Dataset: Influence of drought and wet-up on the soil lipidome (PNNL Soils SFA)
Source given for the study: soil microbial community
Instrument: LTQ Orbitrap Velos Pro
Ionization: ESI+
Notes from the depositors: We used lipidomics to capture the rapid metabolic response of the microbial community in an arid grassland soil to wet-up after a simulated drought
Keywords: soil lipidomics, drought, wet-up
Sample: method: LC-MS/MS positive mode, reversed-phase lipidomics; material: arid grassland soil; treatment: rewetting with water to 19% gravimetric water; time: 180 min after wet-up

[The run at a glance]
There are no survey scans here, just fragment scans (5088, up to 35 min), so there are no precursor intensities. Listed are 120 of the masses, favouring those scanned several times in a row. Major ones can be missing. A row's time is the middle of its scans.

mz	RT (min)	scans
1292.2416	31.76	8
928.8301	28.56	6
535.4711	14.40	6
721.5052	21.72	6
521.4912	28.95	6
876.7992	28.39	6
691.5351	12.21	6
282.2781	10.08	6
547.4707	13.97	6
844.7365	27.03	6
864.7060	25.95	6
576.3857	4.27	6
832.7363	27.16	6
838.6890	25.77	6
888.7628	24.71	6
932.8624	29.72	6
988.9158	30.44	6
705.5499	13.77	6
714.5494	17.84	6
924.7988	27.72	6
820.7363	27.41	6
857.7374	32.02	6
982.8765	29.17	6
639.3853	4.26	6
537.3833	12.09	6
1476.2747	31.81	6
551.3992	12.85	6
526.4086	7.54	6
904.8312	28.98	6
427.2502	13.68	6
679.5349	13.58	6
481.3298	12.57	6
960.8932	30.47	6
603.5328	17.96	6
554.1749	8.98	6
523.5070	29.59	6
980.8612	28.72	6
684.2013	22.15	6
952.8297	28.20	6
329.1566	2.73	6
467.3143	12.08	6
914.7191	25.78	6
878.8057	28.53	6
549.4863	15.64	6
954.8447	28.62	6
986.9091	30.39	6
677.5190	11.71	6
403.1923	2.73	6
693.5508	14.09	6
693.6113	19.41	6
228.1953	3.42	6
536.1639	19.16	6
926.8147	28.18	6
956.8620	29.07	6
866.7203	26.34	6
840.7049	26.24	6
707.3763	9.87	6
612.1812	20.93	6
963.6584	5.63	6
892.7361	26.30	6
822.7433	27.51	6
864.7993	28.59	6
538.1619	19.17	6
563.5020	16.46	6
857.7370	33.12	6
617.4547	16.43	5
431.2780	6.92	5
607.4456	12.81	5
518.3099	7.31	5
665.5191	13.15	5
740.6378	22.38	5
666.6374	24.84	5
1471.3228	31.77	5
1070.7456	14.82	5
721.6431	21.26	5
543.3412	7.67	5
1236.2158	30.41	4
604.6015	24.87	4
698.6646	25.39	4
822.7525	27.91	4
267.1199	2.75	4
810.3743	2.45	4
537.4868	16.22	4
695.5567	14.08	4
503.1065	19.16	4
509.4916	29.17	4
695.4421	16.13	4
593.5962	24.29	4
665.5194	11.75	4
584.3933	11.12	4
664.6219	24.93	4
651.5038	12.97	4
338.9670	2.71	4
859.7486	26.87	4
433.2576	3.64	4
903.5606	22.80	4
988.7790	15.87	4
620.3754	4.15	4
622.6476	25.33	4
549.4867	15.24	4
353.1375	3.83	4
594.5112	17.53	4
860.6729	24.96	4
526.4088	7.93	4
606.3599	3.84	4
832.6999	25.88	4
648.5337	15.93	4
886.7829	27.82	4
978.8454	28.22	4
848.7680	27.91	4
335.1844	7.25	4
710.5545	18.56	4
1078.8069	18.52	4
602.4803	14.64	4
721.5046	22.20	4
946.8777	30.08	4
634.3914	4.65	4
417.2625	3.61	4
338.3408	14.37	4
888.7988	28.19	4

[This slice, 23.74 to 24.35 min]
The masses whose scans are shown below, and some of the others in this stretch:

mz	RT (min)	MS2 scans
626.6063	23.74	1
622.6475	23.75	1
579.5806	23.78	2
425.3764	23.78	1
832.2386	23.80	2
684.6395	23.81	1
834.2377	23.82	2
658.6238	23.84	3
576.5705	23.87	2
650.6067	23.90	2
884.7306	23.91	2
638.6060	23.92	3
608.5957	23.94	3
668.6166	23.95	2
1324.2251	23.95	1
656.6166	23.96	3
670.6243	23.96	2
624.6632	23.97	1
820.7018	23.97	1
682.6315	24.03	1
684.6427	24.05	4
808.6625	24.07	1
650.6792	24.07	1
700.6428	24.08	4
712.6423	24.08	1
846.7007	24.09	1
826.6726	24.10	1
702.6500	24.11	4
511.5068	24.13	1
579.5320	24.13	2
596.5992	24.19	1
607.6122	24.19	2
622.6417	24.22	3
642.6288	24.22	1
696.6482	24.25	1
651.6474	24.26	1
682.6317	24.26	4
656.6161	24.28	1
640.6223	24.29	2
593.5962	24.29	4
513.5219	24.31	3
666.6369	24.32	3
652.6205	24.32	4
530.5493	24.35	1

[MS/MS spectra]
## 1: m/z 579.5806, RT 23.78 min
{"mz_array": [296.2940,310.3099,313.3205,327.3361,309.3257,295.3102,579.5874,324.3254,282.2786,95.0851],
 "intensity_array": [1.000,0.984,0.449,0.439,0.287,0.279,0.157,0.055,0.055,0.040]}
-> Likely N-[2-(heptadecanoylamino)ethyl]octadecanamide, CCCCCCCCCCCCCCCCCC(=O)NCCNC(=O)CCCCCCCCCCCCCCCC or a close isomer (C37H74N2O2, [M+H]+). Confidence 0.74. Class: Fatty Acyls.
Annotated peaks:
  m/z 579.5874 precursor
  m/z 327.3361 C20H43N2O+
  m/z 324.3254 C21H42NO+
  m/z 313.3205 C19H41N2O+
  m/z 310.3099 C20H40NO+
  m/z 309.3257 C20H41N2+
  m/z 296.2940 C19H38NO+
  m/z 295.3102 C19H39N2+
  m/z 282.2786 C18H36NO+

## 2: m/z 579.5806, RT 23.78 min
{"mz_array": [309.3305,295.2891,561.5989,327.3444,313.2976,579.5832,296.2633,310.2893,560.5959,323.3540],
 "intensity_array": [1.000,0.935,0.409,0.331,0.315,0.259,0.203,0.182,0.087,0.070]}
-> Composition C37H75N2O2+; not identified further. A better scan would help confirm this.

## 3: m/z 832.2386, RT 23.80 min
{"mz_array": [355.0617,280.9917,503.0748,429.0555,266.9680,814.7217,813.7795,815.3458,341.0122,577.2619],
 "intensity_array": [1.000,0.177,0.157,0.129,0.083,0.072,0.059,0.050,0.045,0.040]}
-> Likely siloxane background ion. A better scan would help confirm this. Confidence 0.93.

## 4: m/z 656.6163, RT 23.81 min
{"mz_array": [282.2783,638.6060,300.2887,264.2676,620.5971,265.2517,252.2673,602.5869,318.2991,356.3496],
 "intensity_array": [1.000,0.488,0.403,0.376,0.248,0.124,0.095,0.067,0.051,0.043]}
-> A weak lead: Cer 40:0;O4, C40H81NO5, [M+H]+. Confidence 0.55.
Annotated peaks:
  m/z 638.6060 C40H80NO4+ (loss of H2O)
  m/z 620.5971 C40H78NO3+ (loss of 2 H2O)
  m/z 602.5869 C40H76NO2+ (loss of 3 H2O)
  m/z 318.2991 C18H40NO3+
  m/z 300.2887 C18H38NO2+
  m/z 282.2783 C18H36NO+
  m/z 265.2517 C18H33O+
  m/z 264.2676 C18H34N+
  m/z 252.2673 C17H34N+

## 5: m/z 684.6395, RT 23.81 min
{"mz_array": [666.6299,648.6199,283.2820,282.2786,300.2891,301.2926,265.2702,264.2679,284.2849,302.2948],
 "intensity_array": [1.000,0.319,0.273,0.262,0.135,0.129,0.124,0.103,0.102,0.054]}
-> Best ion formula, uncertain: C42H84NO5+. What was isolated is the M+2 isotope of that ion.

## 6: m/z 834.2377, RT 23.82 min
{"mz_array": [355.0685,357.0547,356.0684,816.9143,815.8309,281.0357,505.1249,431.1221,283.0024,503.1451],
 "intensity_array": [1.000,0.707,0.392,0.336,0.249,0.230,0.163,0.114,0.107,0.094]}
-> Likely siloxane background ion. A better scan would help confirm this. Confidence 0.93.

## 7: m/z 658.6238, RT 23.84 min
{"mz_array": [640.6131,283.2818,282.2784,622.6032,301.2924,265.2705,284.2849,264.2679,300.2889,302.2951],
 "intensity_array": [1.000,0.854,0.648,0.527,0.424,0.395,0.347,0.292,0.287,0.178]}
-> Best ion formula, uncertain: C40H82NO5+. What was isolated is the M+2 isotope of that ion.

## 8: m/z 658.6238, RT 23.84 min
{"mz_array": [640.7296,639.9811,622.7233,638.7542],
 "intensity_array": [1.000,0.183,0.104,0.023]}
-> Composition C40H82NO5+; not identified further. What was isolated is the M+2 isotope of that ion.

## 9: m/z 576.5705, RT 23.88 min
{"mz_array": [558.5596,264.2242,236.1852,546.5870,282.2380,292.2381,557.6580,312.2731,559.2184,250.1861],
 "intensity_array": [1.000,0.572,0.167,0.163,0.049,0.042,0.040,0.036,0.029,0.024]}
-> Best ion formula, uncertain: C38H74NO2+. Confidence 0.51.
Annotated peaks:
  m/z 558.5596 C38H72NO+ (loss of H2O)

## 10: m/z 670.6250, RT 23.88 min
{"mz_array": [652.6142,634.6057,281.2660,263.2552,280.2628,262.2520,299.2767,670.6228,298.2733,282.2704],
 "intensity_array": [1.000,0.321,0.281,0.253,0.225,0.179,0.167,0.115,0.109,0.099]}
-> Tentative formulas, best first: C41H85NO3P+ 0.09. Losses from the precursor: H2O to 652.6142, 2 H2O to 634.6057.

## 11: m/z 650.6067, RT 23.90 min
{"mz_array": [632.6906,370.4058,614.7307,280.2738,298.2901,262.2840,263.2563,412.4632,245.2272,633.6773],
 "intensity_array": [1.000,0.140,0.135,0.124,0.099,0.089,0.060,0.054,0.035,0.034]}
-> Composition C41H80NO4+; not identified further. A better scan would help confirm this.

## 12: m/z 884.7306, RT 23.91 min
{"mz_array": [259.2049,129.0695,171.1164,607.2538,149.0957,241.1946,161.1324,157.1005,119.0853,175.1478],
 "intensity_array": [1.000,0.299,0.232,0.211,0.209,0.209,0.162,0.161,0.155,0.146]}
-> Best ion formula, uncertain: C55H98NO7+. Confidence 0.52.
Annotated peaks:
  m/z 259.2049 C18H27O+
  m/z 241.1946 C18H25+
  m/z 175.1478 C13H19+
  m/z 171.1164 C13H15+
  m/z 161.1324 C12H17+
  m/z 157.1005 C12H13+
  m/z 149.0957 C10H13O+
  m/z 129.0695 C10H9+
  m/z 119.0853 C9H11+

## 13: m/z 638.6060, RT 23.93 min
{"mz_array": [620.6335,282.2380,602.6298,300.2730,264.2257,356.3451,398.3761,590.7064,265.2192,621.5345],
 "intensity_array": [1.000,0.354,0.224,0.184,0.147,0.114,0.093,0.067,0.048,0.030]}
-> Best ion formula, uncertain: C40H80NO4+. Much of the strong signal is not assigned to this ion.

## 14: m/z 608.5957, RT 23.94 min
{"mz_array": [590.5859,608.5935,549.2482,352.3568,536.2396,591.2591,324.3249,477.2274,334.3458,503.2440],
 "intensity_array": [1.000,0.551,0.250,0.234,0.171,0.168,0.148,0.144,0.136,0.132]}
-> Probably Cer 39:1;O2, C39H77NO3, as [M+H]+. Confidence 0.74.
Annotated peaks:
  m/z 608.5935 precursor
  m/z 590.5859 C39H76NO2+ (loss of H2O)
  m/z 352.3568 C23H46NO+
  m/z 334.3458 C23H44N+
  m/z 324.3249 C21H42NO+

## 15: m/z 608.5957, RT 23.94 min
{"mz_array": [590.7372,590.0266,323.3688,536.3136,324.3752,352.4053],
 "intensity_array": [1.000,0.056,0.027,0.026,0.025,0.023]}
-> Composition C39H78NO3+; not identified further. A better scan would help confirm this. Much of the strong signal is not assigned to this ion.

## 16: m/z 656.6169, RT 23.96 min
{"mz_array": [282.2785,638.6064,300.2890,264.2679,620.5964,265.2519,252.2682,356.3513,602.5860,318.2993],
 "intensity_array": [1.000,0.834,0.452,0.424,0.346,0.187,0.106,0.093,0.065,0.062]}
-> A weak lead: Cer 40:0;O4, C40H81NO5, [M+H]+. Confidence 0.55.
Annotated peaks:
  m/z 638.6064 C40H80NO4+ (loss of H2O)
  m/z 620.5964 C40H78NO3+ (loss of 2 H2O)
  m/z 602.5860 C40H76NO2+ (loss of 3 H2O)
  m/z 356.3513 C22H46NO2+
  m/z 318.2993 C18H40NO3+
  m/z 300.2890 C18H38NO2+
  m/z 282.2785 C18H36NO+
  m/z 265.2519 C18H33O+
  m/z 264.2679 C18H34N+
  m/z 252.2682 C17H34N+

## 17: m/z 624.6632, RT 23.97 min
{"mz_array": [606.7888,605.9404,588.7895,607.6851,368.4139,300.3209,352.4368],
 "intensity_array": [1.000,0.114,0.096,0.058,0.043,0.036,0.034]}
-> Likely inorganic or metal-containing ion. A better scan would help confirm this. Confidence 0.78.

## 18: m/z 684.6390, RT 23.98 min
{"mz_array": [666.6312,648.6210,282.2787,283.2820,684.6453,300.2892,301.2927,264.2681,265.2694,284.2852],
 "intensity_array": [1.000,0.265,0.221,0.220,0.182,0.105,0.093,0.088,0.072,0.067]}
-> Composition C42H84NO5+; not identified further. What was isolated is the M+2 isotope of that ion.

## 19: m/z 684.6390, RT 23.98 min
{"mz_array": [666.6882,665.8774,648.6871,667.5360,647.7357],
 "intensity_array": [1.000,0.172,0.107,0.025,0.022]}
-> Composition C42H84NO5+; not identified further. What was isolated is the M+2 isotope of that ion.

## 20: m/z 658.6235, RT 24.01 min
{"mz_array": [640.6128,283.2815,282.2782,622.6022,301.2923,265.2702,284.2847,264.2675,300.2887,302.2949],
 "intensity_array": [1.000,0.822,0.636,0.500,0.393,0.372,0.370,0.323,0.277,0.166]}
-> Best ion formula, uncertain: C40H82NO5+. What was isolated is the M+2 isotope of that ion.

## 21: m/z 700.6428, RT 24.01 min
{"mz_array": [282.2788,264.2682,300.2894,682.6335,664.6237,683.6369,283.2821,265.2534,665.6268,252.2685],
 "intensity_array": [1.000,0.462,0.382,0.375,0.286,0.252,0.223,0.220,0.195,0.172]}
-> C42H86NO6+; most likely C42H85NO6 as [M+H]+. No structure assigned. Confidence 0.99.
Annotated peaks:
  m/z 682.6335 C42H84NO5+ (loss of H2O)
  m/z 664.6237 C42H82NO4+ (loss of 2 H2O)
  m/z 300.2894 C18H38NO2+
  m/z 282.2788 C18H36NO+
  m/z 264.2682 C18H34N+
  m/z 252.2685 C17H34N+

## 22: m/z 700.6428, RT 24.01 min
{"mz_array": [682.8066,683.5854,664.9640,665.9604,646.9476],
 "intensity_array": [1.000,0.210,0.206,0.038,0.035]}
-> Composition C42H86NO6+; not identified further. A better scan would help confirm this. Much of the strong signal is not assigned to this ion.

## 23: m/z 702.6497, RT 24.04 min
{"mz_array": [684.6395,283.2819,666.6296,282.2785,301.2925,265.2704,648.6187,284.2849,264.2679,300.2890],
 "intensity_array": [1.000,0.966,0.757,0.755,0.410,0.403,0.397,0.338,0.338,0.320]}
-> Composition C42H86NO6+; not identified further. What was isolated is the M+2 isotope of that ion.

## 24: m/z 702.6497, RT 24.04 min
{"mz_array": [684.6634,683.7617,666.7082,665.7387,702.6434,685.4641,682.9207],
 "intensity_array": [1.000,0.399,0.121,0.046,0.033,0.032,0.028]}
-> Best ion formula, uncertain: C42H86NO6+. What was isolated is the M+2 isotope of that ion.

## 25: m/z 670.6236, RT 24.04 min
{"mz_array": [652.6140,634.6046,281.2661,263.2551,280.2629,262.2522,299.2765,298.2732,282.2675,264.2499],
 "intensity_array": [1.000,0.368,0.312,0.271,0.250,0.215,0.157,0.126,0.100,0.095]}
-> Losses from the precursor: H2O to 652.6140, 2 H2O to 634.6046.

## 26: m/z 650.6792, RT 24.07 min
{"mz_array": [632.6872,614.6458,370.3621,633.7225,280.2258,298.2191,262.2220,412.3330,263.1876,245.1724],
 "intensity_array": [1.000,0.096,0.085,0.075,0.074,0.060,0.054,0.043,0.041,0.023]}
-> Best ion formula, uncertain: C43H88NO2+. A better scan would help confirm this.

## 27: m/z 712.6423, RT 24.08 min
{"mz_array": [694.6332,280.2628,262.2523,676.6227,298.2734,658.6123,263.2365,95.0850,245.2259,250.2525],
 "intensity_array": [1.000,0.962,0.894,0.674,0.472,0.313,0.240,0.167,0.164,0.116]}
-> A weak lead: Cer 43:1;O5, C43H85NO6, [M+H]+. Confidence 0.79.
Annotated peaks:
  m/z 694.6332 C43H84NO5+ (loss of H2O)
  m/z 676.6227 C43H82NO4+ (loss of 2 H2O)
  m/z 658.6123 C43H80NO3+ (loss of 3 H2O)
  m/z 298.2734 C18H36NO2+
  m/z 280.2628 C18H34NO+
  m/z 263.2365 C18H31O+
  m/z 262.2523 C18H32N+
  m/z 250.2525 C17H32N+
  m/z 245.2259 C18H29+
  m/z 95.0850 C7H11+

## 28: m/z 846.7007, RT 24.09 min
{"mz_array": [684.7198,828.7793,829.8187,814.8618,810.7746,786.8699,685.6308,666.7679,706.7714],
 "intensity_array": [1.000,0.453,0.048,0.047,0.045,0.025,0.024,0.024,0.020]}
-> Best ion formula, uncertain: C48H96NO10+. A better scan would help confirm this.

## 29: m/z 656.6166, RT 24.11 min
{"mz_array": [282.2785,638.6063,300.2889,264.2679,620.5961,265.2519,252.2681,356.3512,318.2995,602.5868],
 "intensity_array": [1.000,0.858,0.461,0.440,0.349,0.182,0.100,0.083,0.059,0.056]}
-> A weak lead: Cer 40:0;O4, C40H81NO5, [M+H]+. Confidence 0.55.
Annotated peaks:
  m/z 638.6063 C40H80NO4+ (loss of H2O)
  m/z 620.5961 C40H78NO3+ (loss of 2 H2O)
  m/z 602.5868 C40H76NO2+ (loss of 3 H2O)
  m/z 356.3512 C22H46NO2+
  m/z 318.2995 C18H40NO3+
  m/z 300.2889 C18H38NO2+
  m/z 282.2785 C18H36NO+
  m/z 265.2519 C18H33O+
  m/z 264.2679 C18H34N+
  m/z 252.2681 C17H34N+

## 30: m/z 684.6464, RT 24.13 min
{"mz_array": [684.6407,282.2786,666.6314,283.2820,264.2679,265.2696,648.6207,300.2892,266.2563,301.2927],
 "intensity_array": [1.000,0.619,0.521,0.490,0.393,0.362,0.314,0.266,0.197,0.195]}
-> Not annotated.

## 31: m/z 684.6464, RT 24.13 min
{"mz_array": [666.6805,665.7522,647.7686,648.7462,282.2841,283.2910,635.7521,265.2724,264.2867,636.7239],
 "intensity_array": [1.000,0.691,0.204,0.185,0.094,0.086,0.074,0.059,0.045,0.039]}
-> Best ion formula, uncertain: C42H86NO5+. A better scan would help confirm this. Much of the strong signal is not assigned to this ion.

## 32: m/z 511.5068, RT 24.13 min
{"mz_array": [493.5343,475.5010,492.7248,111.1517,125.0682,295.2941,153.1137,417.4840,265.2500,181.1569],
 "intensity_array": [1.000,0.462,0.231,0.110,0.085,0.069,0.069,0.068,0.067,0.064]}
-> Best ion formula, uncertain: C33H67O3+. A better scan would help confirm this.

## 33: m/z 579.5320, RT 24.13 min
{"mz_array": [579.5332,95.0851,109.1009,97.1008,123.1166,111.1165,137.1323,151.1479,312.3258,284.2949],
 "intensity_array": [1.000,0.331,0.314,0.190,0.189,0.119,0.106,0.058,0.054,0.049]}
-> Best ion formula, uncertain: C37H71O4+.
Annotated peaks:
  m/z 579.5332 precursor
  m/z 151.1479 C11H19+
  m/z 137.1323 C10H17+
  m/z 123.1166 C9H15+
  m/z 111.1165 C8H15+
  m/z 109.1009 C8H13+
  m/z 97.1008 C7H13+
  m/z 95.0851 C7H11+

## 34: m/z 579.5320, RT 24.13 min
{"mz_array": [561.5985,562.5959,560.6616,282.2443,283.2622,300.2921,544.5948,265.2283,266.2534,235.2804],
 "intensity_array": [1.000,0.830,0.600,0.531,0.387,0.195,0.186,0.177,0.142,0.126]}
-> Composition C37H71O4+; not identified further. A better scan would help confirm this.

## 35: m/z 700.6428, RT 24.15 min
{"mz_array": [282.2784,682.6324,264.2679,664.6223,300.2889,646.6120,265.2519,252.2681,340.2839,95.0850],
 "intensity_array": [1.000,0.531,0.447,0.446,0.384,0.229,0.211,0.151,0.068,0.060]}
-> C42H86NO6+; most likely C42H85NO6 as [M+H]+. No structure assigned. Confidence 0.99.
Annotated peaks:
  m/z 682.6324 C42H84NO5+ (loss of H2O)
  m/z 664.6223 C42H82NO4+ (loss of 2 H2O)
  m/z 646.6120 C42H80NO3+ (loss of 3 H2O)
  m/z 340.2839 C20H38NO3+
  m/z 300.2889 C18H38NO2+
  m/z 282.2784 C18H36NO+
  m/z 265.2519 C18H33O+
  m/z 264.2679 C18H34N+
  m/z 252.2681 C17H34N+
  m/z 95.0850 C7H11+

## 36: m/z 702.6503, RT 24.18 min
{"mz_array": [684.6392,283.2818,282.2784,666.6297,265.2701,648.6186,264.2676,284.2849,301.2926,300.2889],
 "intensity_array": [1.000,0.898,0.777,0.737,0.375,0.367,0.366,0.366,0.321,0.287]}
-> Losses from the precursor: H2O to 684.6392, 2 H2O to 666.6297, 3 H2O to 648.6186.

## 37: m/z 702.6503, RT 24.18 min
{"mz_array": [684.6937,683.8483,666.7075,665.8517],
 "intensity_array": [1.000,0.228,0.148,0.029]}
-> Best ion formula, uncertain: C42H86NO6+. What was isolated is the M+2 isotope of that ion.

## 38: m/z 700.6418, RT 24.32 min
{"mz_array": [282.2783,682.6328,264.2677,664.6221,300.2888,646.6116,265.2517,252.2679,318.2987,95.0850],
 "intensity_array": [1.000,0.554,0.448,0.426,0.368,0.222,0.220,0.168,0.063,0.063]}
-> C42H86NO6+; most likely C42H85NO6 as [M+H]+. No structure assigned. Confidence 0.99.
Annotated peaks:
  m/z 682.6328 C42H84NO5+ (loss of H2O)
  m/z 664.6221 C42H82NO4+ (loss of 2 H2O)
  m/z 646.6116 C42H80NO3+ (loss of 3 H2O)
  m/z 318.2987 C18H40NO3+
  m/z 300.2888 C18H38NO2+
  m/z 282.2783 C18H36NO+
  m/z 265.2517 C18H33O+
  m/z 264.2677 C18H34N+
  m/z 252.2679 C17H34N+
  m/z 95.0850 C7H11+

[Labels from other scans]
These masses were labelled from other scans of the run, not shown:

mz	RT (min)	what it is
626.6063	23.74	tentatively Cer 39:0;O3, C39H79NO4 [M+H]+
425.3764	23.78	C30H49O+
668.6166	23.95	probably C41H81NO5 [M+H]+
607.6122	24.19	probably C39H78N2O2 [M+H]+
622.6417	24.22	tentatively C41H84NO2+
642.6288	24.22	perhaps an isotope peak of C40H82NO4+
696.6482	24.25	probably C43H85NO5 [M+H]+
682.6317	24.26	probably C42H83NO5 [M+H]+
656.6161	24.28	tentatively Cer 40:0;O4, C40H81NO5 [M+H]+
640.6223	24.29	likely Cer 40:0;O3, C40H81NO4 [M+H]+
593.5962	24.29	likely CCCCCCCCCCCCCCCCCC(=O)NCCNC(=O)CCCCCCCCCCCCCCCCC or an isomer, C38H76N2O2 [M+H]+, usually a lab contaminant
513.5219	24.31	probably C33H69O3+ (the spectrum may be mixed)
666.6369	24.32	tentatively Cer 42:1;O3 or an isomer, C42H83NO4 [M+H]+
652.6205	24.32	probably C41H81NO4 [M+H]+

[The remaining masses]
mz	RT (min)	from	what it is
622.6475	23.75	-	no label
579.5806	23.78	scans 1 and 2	likely N-[2-(heptadecanoylamino)ethyl]octadecanamide or an isomer, C37H74N2O2 [M+H]+, usually a lab contaminant
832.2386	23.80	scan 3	probably a siloxane background ion
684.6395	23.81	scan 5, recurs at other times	perhaps an isotope peak of C42H84NO5+ (perhaps background, or a peak's tail)
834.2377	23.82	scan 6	probably a siloxane background ion
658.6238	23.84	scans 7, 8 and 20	perhaps an isotope peak of C40H82NO5+
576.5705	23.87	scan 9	tentatively C38H74NO2+
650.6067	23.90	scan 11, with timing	probably [M+H-H2O]+ of the molecule that gives 668.6166 (C41H81NO5)
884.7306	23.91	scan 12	tentatively C55H98NO7+
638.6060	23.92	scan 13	tentatively C40H80NO4+ (the spectrum may be mixed)
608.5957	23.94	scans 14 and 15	likely Cer 39:1;O2, C39H77NO3 [M+H]+
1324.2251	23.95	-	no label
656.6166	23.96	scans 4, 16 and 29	tentatively Cer 40:0;O4, C40H81NO5 [M+H]+
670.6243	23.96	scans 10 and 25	no label
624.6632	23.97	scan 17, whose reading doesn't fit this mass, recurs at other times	no label (perhaps background, or a peak's tail)
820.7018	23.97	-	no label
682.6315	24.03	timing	probably [M+H-H2O]+ of the molecule that gives 700.6428 (C42H85NO6)
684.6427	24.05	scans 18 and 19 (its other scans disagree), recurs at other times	perhaps an isotope peak of C42H84NO5+ (perhaps background, or a peak's tail)
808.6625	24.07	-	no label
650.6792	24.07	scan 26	tentatively C43H88NO2+
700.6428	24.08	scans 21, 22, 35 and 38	probably C42H85NO6 [M+H]+
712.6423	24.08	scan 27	tentatively Cer 43:1;O5, C43H85NO6 [M+H]+
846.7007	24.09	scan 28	tentatively C48H96NO10+
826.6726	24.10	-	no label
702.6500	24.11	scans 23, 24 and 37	perhaps an isotope peak of C42H86NO6+
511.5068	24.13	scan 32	tentatively C33H67O3+
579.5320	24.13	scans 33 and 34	tentatively C37H71O4+
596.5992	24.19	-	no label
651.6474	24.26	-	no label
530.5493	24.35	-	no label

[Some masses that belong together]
- At 23.95 min, 2 masses probably come from one molecule, C41H81NO5: 668.6166 [M+H]+ and 650.6067 [M+H-H2O]+.
- At 24.08 min, 2 masses probably come from one molecule, C42H85NO6: 700.6428 [M+H]+ and 682.6315 [M+H-H2O]+.